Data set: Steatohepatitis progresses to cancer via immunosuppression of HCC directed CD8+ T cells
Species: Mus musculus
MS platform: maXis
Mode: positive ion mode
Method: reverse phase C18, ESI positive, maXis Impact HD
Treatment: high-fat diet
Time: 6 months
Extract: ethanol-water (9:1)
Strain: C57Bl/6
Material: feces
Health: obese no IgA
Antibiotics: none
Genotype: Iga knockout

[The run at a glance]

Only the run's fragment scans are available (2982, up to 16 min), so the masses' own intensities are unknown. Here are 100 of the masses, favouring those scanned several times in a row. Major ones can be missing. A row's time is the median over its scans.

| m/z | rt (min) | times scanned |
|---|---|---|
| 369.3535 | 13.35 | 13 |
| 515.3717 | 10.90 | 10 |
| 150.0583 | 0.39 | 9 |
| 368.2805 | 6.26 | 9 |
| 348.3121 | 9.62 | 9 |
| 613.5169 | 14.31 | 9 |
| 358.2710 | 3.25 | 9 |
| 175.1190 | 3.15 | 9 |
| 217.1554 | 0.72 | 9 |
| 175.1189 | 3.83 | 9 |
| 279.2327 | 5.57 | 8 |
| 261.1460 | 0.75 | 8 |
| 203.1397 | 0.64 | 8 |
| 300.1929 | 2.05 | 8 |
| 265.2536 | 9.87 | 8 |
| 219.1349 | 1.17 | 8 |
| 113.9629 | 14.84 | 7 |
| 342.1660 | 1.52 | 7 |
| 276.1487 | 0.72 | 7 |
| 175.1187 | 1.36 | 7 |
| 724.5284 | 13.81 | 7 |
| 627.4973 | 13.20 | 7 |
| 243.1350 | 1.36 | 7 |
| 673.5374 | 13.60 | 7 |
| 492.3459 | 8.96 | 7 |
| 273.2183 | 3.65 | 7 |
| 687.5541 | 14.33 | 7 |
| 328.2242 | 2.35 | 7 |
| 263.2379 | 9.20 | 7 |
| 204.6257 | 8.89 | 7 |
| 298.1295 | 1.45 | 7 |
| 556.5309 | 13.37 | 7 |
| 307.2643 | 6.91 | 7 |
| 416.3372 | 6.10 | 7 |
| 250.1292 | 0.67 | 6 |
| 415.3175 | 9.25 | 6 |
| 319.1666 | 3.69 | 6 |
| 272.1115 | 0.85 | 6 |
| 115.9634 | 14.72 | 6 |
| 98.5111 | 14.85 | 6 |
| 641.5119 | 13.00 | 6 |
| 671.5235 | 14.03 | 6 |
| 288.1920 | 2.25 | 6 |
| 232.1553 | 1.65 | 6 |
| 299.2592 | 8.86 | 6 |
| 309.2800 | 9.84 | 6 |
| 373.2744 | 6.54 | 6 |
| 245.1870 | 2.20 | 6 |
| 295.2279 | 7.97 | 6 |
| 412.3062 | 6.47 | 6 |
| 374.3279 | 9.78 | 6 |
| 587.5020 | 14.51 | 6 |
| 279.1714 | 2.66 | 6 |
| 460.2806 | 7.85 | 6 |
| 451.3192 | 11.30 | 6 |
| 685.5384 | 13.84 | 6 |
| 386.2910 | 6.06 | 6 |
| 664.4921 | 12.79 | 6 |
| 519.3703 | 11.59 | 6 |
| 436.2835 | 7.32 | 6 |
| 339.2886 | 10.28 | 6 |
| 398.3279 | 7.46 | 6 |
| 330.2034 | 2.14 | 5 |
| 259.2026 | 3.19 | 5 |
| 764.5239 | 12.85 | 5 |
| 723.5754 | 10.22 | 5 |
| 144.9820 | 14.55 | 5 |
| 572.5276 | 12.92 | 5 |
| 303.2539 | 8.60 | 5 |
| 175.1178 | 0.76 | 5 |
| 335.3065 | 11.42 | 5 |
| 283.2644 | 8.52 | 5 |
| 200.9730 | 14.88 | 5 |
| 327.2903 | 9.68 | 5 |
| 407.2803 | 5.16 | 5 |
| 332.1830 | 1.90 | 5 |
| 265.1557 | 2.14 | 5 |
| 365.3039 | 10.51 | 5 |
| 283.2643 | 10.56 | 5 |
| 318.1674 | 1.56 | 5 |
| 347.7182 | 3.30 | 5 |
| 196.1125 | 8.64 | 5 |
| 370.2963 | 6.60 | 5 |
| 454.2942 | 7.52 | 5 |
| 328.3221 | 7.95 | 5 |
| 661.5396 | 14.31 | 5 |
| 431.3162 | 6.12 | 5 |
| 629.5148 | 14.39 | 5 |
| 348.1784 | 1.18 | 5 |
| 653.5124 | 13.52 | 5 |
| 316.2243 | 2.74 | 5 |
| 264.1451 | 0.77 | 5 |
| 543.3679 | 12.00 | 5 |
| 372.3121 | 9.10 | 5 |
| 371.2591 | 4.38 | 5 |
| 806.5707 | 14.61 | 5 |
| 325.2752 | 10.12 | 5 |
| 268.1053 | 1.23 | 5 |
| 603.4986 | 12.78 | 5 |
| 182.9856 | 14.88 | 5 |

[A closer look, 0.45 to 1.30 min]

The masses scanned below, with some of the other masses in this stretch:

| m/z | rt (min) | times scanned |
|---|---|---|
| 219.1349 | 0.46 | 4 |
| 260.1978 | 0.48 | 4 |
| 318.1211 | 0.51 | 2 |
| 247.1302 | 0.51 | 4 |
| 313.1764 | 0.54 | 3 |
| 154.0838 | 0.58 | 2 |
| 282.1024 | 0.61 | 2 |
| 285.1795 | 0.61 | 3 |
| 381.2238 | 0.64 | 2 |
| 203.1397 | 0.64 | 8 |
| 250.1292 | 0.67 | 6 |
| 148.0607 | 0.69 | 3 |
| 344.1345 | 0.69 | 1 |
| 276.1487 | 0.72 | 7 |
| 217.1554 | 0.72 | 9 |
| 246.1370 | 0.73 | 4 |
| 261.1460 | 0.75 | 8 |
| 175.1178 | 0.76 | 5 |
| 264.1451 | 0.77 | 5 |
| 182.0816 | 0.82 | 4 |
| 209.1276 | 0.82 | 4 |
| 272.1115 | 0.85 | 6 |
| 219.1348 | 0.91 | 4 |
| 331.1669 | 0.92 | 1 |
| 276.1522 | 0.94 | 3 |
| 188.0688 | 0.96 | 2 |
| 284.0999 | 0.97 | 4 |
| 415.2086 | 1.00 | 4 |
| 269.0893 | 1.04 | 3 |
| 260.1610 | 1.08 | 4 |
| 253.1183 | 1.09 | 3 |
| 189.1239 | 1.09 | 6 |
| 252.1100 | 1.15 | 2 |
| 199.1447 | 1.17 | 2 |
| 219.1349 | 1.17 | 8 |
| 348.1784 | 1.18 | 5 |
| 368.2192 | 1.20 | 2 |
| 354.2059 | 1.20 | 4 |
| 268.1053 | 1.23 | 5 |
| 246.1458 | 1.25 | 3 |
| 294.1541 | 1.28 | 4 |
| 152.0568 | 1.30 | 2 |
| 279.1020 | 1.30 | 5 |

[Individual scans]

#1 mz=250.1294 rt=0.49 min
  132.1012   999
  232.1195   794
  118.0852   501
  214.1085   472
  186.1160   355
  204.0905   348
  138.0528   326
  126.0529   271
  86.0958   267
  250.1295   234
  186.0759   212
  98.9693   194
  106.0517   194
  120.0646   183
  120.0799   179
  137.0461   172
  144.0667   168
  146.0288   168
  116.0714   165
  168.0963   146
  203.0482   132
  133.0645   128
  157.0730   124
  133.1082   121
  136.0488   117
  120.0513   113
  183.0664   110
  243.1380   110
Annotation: Ion formula probably C10H20NO6+. This scan alone may not settle the call.

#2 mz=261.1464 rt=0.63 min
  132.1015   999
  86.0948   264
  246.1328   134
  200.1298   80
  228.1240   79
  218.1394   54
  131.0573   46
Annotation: Ion C11H21N2O5+, likely [M+H]+ of C11H20N2O5; structure open. (p = 0.96).
Peak formulas, by exact mass: 132.1015 C6H14NO2+ (C5H7NO3 lost); 218.1394 C10H20NO4+ (HNCO lost)
Ranked candidates for C11H20N2O5 [M+H]+: gamma-Glutamylleucine, CC(C)CC(NC(=O)CCC(N)C(=O)O)C(=O)O: 22%; gamma-Glu-Ile, CCC(C)C(NC(=O)CCC(N)C(=O)O)C(=O)O: 9%; 2-[[(4S)-4-amino-4-carboxybutanoyl]amino]hexanoic acid, CCCCC(NC(=O)CCC(N)C(=O)O)C(=O)O: 5%; Glu-Leu, CC(C)CC(NC(=O)C(N)CCC(=O)O)C(=O)O: 4%; not listed: 60%

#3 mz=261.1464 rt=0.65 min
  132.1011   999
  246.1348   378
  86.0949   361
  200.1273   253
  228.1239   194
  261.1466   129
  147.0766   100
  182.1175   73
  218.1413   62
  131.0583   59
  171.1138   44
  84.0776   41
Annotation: Ion C11H21N2O5+, likely [M+H]+ of C11H20N2O5; structure open. (p = 0.93).
Peak formulas, by exact mass: 132.1011 C6H14NO2+ (C5H7NO3 lost); 147.0766 C5H11N2O3+ (C6H10O2 lost); 182.1175 C10H16NO2+ (CH5NO3 lost); 200.1273 C10H18NO3+ (CH3NO2 lost); 261.1466 C11H21N2O5+ precursor
Ranked candidates for C11H20N2O5 [M+H]+: gamma-Glutamylleucine, CC(C)CC(NC(=O)CCC(N)C(=O)O)C(=O)O: 22%; gamma-Glu-Ile, CCC(C)C(NC(=O)CCC(N)C(=O)O)C(=O)O: 9%; 2-[[(4S)-4-amino-4-carboxybutanoyl]amino]hexanoic acid, CCCCC(NC(=O)CCC(N)C(=O)O)C(=O)O: 5%; Glu-Leu, CC(C)CC(NC(=O)C(N)CCC(=O)O)C(=O)O: 4%; not listed: 60%

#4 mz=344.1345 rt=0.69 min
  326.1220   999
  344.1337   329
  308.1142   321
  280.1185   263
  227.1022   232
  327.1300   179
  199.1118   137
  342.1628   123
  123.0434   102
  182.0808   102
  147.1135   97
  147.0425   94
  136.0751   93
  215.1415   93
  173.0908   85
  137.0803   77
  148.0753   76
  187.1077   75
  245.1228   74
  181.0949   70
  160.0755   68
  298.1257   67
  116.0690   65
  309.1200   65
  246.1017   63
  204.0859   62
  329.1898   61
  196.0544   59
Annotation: Composition C15H22NO8+; not identified further. (p = 0.93).
Peak formulas, by exact mass: 123.0434 C7H7O2+; 136.0751 C8H10NO+; 137.0803 C5H13O4+; 148.0753 C9H10NO+ (C6H12O7 lost); 160.0755 C10H10NO+ (C5H12O7 lost); 182.0808 C9H12NO3+ (C6H10O5 lost); 199.1118 C14H15O+; 204.0859 C8H14NO5+ (C7H8O3 lost); 280.1185 C14H18NO5+ (CH2O2 + H2O lost); 308.1142 C15H18NO6+ (2 H2O lost); 326.1220 C15H20NO7+ (H2O lost); 327.1300 C15H21NO7+•; 344.1337 C15H22NO8+ precursor

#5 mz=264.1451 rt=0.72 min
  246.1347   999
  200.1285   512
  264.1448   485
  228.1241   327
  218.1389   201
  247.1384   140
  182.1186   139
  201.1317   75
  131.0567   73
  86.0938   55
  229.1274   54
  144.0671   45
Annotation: Ion C11H22NO6+, likely [M+H]+ of C11H21NO6; structure open. (p = 0.99). Likely class: Carboxylic acids and derivatives.
Peak formulas, by exact mass: 200.1285 C10H18NO3+ (CH2O2 + H2O lost); 218.1389 C10H20NO4+ (CH2O2 lost); 228.1241 C11H18NO4+ (2 H2O lost); 246.1347 C11H20NO5+ (H2O lost); 264.1448 C11H22NO6+ precursor
Ranked candidates for C11H21NO6 [M+H]+: CC(C)CC(NCC(=O)C(O)C(O)CO)C(=O)O: 19%; CC(C)CC(NCC1(O)OCC(O)C1O)C(=O)O (in silico): 11%; CCC(C)C(NCC(=O)C(O)C(O)CO)C(=O)O: 4%; not listed: 66%

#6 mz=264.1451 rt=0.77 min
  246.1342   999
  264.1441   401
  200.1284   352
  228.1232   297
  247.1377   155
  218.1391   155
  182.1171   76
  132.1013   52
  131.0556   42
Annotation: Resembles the [M+H]+ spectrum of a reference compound (CC(C)CC(NC(C=O)C(O)C(O)C(O)CO)C(=O)O, m/z 294.1547); the precursor differs by -CH2O. Likely C11H21NO6, observed as [M+H]+. The scaffold is a hypothesis.
Peak formulas, by exact mass: 132.1013 C6H14NO2+ (C5H8O4 lost); 182.1171 C10H16NO2+; 200.1284 C10H18NO3+ (CH2O2 + H2O lost); 218.1391 C10H20NO4+ (CH2O2 lost); 228.1232 C11H18NO4+ (2 H2O lost); 246.1342 C11H20NO5+ (H2O lost); 264.1441 C11H22NO6+ precursor

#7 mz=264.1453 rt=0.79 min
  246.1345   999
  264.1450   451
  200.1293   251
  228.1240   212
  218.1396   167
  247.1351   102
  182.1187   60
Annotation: Ion C11H22NO6+, likely [M+H]+ of C11H21NO6; structure open. (p = 0.99). Likely class: Carboxylic acids and derivatives.
Peak formulas, by exact mass: 218.1396 C10H20NO4+ (CH2O2 lost); 228.1240 C11H18NO4+ (2 H2O lost); 246.1345 C11H20NO5+ (H2O lost); 264.1450 C11H22NO6+ precursor
Ranked candidates for C11H21NO6 [M+H]+: CC(C)CC(NCC(=O)C(O)C(O)CO)C(=O)O: 19%; CC(C)CC(NCC1(O)OCC(O)C1O)C(=O)O (in silico): 11%; CCC(C)C(NCC(=O)C(O)C(O)CO)C(=O)O: 4%; not listed: 66%

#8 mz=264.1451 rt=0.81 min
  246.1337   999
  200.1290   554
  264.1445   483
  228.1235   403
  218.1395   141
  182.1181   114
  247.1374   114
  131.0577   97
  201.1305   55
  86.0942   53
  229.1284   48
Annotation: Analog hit: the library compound | CC(C)CC(NC(C=O)C(O)C(O)C(O)CO)C(=O)O | [M+H]+ | delta -30.0106 | -CH2O. Formula C11H21NO6, [M+H]+. The formula is firmer than the structure.
Peak formulas, by exact mass: 182.1181 C10H16NO2+; 200.1290 C10H18NO3+ (CH2O2 + H2O lost); 218.1395 C10H20NO4+ (CH2O2 lost); 228.1235 C11H18NO4+ (2 H2O lost); 246.1337 C11H20NO5+ (H2O lost); 264.1445 C11H22NO6+ precursor

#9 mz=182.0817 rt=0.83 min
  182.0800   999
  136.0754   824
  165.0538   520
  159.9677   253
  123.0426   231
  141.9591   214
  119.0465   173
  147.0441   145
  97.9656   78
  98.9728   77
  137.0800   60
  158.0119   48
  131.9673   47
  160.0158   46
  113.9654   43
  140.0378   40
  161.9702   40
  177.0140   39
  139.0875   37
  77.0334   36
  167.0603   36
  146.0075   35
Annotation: Composition C9H12NO3+; not identified further. May be an in-source fragment. (p = 1.00).
Peak formulas, by exact mass: 136.0754 C8H10NO+ (CH2O2 lost); 147.0441 C9H7O2+ (H2O + NH3 lost); 165.0538 C9H9O3+ (NH3 lost); 182.0800 C9H12NO3+ precursor

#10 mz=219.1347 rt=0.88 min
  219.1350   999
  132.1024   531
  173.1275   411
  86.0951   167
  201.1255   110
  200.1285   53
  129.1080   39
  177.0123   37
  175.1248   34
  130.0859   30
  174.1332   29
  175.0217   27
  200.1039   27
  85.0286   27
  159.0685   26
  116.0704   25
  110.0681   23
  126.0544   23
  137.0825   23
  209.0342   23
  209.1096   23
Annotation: Ion C9H19N2O4+, likely [M+H]+ of C9H18N2O4; structure open. (p = 0.94). Likely class: Carboxylic acids and derivatives.
Peak formulas, by exact mass: 85.0286 C4H5O2+ (C5H14N2O2 lost); 116.0704 C5H10NO2+ (C4H9NO2 lost); 126.0544 C6H8NO2+; 130.0859 C6H12NO2+ (C3H7NO2 lost); 132.1024 C6H14NO2+ (C3H5NO2 lost); 173.1275 C8H17N2O2+ (CH2O2 lost); 219.1350 C9H19N2O4+ precursor
Ranked candidates for C9H18N2O4 [M+H]+: Serylleucine, CC(C)CC(NC(=O)C(N)CO)C(=O)O: 33%; Ser-Ile, CCC(C)C(NC(=O)C(N)CO)C(=O)O: 9%; not listed: 58%

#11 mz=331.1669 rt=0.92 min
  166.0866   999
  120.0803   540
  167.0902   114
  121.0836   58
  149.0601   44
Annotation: Composition C18H23N2O4+; not identified further. (p = 1.00).
Peak formulas, by exact mass: 120.0803 C8H10N+; 149.0601 C9H9O2+ (C9H14N2O2 lost); 166.0866 C9H12NO2+ (C9H11NO2 lost)

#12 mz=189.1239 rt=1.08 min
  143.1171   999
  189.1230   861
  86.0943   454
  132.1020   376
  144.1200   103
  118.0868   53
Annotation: [M+H]+, C8H16N2O3, CC(C)CC(NC(=O)CN)C(=O)O, Gly-Leu [level 2] The spectrum does not separate it from Gly-Ile (CCC(C)C(NC(=O)CN)C(=O)O).
Peak formulas, by exact mass: 132.1020 C6H14NO2+ (C2H3NO lost); 143.1171 C7H15N2O+ (CH2O2 lost); 189.1230 C8H17N2O3+ precursor

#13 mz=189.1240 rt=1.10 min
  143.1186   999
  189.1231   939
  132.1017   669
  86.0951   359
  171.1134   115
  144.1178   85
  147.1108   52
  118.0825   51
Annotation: Composition C8H17N2O3+; not identified further. (p = 1.00). Likely class: Carboxylic acids and derivatives.
Peak formulas, by exact mass: 132.1017 C6H14NO2+ (C2H3NO lost); 143.1186 C7H15N2O+ (CH2O2 lost); 171.1134 C8H15N2O2+ (H2O lost); 189.1231 C8H17N2O3+ precursor

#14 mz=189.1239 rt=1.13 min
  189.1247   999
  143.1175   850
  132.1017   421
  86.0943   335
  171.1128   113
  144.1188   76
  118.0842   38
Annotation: C8H16N2O3, seen as [M+H]+. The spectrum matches Gly-Leu, CC(C)CC(NC(=O)CN)C(=O)O (MSI level 2). Stereochemistry is not determined.
Peak formulas, by exact mass: 132.1017 C6H14NO2+ (C2H3NO lost); 143.1175 C7H15N2O+ (CH2O2 lost); 171.1128 C8H15N2O2+ (H2O lost); 189.1247 C8H17N2O3+ precursor

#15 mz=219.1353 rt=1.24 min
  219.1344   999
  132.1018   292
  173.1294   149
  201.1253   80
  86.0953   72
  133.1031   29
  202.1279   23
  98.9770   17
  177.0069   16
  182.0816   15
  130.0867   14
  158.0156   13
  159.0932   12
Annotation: Composition C9H19N2O4+; not identified further. This scan alone may not settle the call.

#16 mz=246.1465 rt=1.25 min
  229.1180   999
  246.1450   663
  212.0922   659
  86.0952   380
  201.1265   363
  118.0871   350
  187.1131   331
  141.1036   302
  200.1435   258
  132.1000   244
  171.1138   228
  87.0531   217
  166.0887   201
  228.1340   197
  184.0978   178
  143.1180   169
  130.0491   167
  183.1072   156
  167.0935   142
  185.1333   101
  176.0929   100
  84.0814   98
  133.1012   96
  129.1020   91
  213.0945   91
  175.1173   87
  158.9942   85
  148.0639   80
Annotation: Composition C10H20N3O4+; not identified further. This scan alone may not settle the call.

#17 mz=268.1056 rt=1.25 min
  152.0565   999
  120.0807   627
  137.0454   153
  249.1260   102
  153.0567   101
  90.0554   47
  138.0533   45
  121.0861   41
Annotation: [M+H]+ of C10H13N5O4; best candidate, uncertain: 2'-Deoxyguanosine, N=c1nc(O)c2ncn(C3CC(O)C(CO)O3)c2[nH]1. (p = 0.56).
Peak formulas, by exact mass: 90.0554 C3H8NO2+ (C7H6N4O2 lost); 120.0807 C8H10N+ (C2H4N4O4 lost); 137.0454 C5H5N4O+ (C5H9NO3 lost); 152.0565 C5H6N5O+ (C5H8O3 lost)
Ranked candidates for C10H13N5O4 [M+H]+: 2'-Deoxyguanosine, N=c1nc(O)c2ncn(C3CC(O)C(CO)O3)c2[nH]1: 56%; Nc1nc(=O)c2ncn(C3OC(CO)CC3O)c2[nH]1: 4%; not listed: 40%

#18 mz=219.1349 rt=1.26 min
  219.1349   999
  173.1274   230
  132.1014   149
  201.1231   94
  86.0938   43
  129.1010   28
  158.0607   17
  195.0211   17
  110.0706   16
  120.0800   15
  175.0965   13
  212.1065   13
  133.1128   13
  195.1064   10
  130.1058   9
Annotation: Ion C9H19N2O4+, likely [M+H]+ of C9H18N2O4; structure open. (p = 0.93).
Peak formulas, by exact mass: 120.0800 C8H10N+; 132.1014 C6H14NO2+ (C3H5NO2 lost); 173.1274 C8H17N2O2+ (CH2O2 lost); 175.0965 C8H15O4+ (CH4N2 lost); 201.1231 C9H17N2O3+ (H2O lost); 219.1349 C9H19N2O4+ precursor
Ranked candidates for C9H18N2O4 [M+H]+: Serylleucine, CC(C)CC(NC(=O)C(N)CO)C(=O)O: 20%; CC(C)CC(NC(=O)C(O)CN)C(=O)O: 14%; not listed: 66%

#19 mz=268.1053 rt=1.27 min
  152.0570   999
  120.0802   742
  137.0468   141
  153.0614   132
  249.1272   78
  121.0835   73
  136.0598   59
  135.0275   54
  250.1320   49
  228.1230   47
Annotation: [M+H]+ of C10H13N5O4; best candidate, uncertain: 2'-Deoxyguanosine, N=c1nc(O)c2ncn(C3CC(O)C(CO)O3)c2[nH]1. (p = 0.56).
Peak formulas, by exact mass: 120.0802 C8H10N+ (C2H4N4O4 lost); 136.0598 C4H10NO4+ (C6H4N4 lost); 137.0468 C7H7NO2+•; 152.0570 C5H6N5O+ (C5H8O3 lost)
Ranked candidates for C10H13N5O4 [M+H]+: 2'-Deoxyguanosine, N=c1nc(O)c2ncn(C3CC(O)C(CO)O3)c2[nH]1: 56%; Nc1nc(=O)c2ncn(C3OC(CO)CC3O)c2[nH]1: 4%; not listed: 40%

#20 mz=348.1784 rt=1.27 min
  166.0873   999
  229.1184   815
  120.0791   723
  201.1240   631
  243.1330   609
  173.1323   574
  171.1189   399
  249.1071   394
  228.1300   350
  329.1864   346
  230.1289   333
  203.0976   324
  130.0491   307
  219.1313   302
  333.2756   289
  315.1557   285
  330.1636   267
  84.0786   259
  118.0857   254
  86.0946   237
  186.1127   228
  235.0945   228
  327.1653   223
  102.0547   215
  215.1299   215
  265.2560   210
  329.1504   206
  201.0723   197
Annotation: Fragments with one fitting formula: 173.1323 C13H17+, 130.0491 C5H8NO3+, 118.0857 C5H12NO2+, 102.0547 C4H8NO2+.

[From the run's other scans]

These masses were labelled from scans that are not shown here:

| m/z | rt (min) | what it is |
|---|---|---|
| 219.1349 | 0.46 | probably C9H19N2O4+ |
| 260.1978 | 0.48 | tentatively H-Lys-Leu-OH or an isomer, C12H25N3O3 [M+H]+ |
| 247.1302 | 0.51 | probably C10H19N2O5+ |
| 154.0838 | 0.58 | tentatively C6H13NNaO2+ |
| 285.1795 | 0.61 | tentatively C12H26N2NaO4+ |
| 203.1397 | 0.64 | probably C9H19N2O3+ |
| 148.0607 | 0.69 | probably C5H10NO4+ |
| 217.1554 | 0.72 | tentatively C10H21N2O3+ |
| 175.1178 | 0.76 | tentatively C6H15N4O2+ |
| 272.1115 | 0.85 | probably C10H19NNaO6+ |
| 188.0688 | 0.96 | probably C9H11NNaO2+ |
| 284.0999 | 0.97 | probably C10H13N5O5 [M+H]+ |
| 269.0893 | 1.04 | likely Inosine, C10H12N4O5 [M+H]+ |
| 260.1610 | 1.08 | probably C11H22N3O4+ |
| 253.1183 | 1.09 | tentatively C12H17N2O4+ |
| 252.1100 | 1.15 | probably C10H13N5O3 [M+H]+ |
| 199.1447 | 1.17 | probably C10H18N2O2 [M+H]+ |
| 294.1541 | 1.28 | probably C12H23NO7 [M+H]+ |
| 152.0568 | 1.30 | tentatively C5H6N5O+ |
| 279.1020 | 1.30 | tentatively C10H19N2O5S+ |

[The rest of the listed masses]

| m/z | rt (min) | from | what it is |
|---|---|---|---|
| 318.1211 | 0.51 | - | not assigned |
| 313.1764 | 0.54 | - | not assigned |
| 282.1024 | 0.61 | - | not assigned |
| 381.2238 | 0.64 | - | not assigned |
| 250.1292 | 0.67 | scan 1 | tentatively C10H20NO6+ |
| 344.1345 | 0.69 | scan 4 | C15H22NO8+ |
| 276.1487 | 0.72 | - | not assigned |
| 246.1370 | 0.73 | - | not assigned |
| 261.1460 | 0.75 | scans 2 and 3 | probably C11H20N2O5 [M+H]+ |
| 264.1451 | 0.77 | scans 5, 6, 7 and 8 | probably C11H21NO6 [M+H]+ |
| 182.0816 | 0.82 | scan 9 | C9H12NO3+ |
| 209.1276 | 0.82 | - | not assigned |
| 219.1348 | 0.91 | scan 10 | probably C9H18N2O4 [M+H]+ |
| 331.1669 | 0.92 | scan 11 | C18H23N2O4+ |
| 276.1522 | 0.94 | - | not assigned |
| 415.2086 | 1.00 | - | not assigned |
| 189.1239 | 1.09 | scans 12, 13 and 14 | putatively Gly-Leu or an isomer, C8H16N2O3 [M+H]+ |
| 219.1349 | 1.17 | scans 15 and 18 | probably C9H18N2O4 [M+H]+ |
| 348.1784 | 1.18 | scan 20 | not assigned |
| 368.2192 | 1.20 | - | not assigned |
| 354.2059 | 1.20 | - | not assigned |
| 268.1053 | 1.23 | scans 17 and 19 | tentatively 2'-Deoxyguanosine, C10H13N5O4 [M+H]+ |
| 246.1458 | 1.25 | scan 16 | probably C10H20N3O4+ |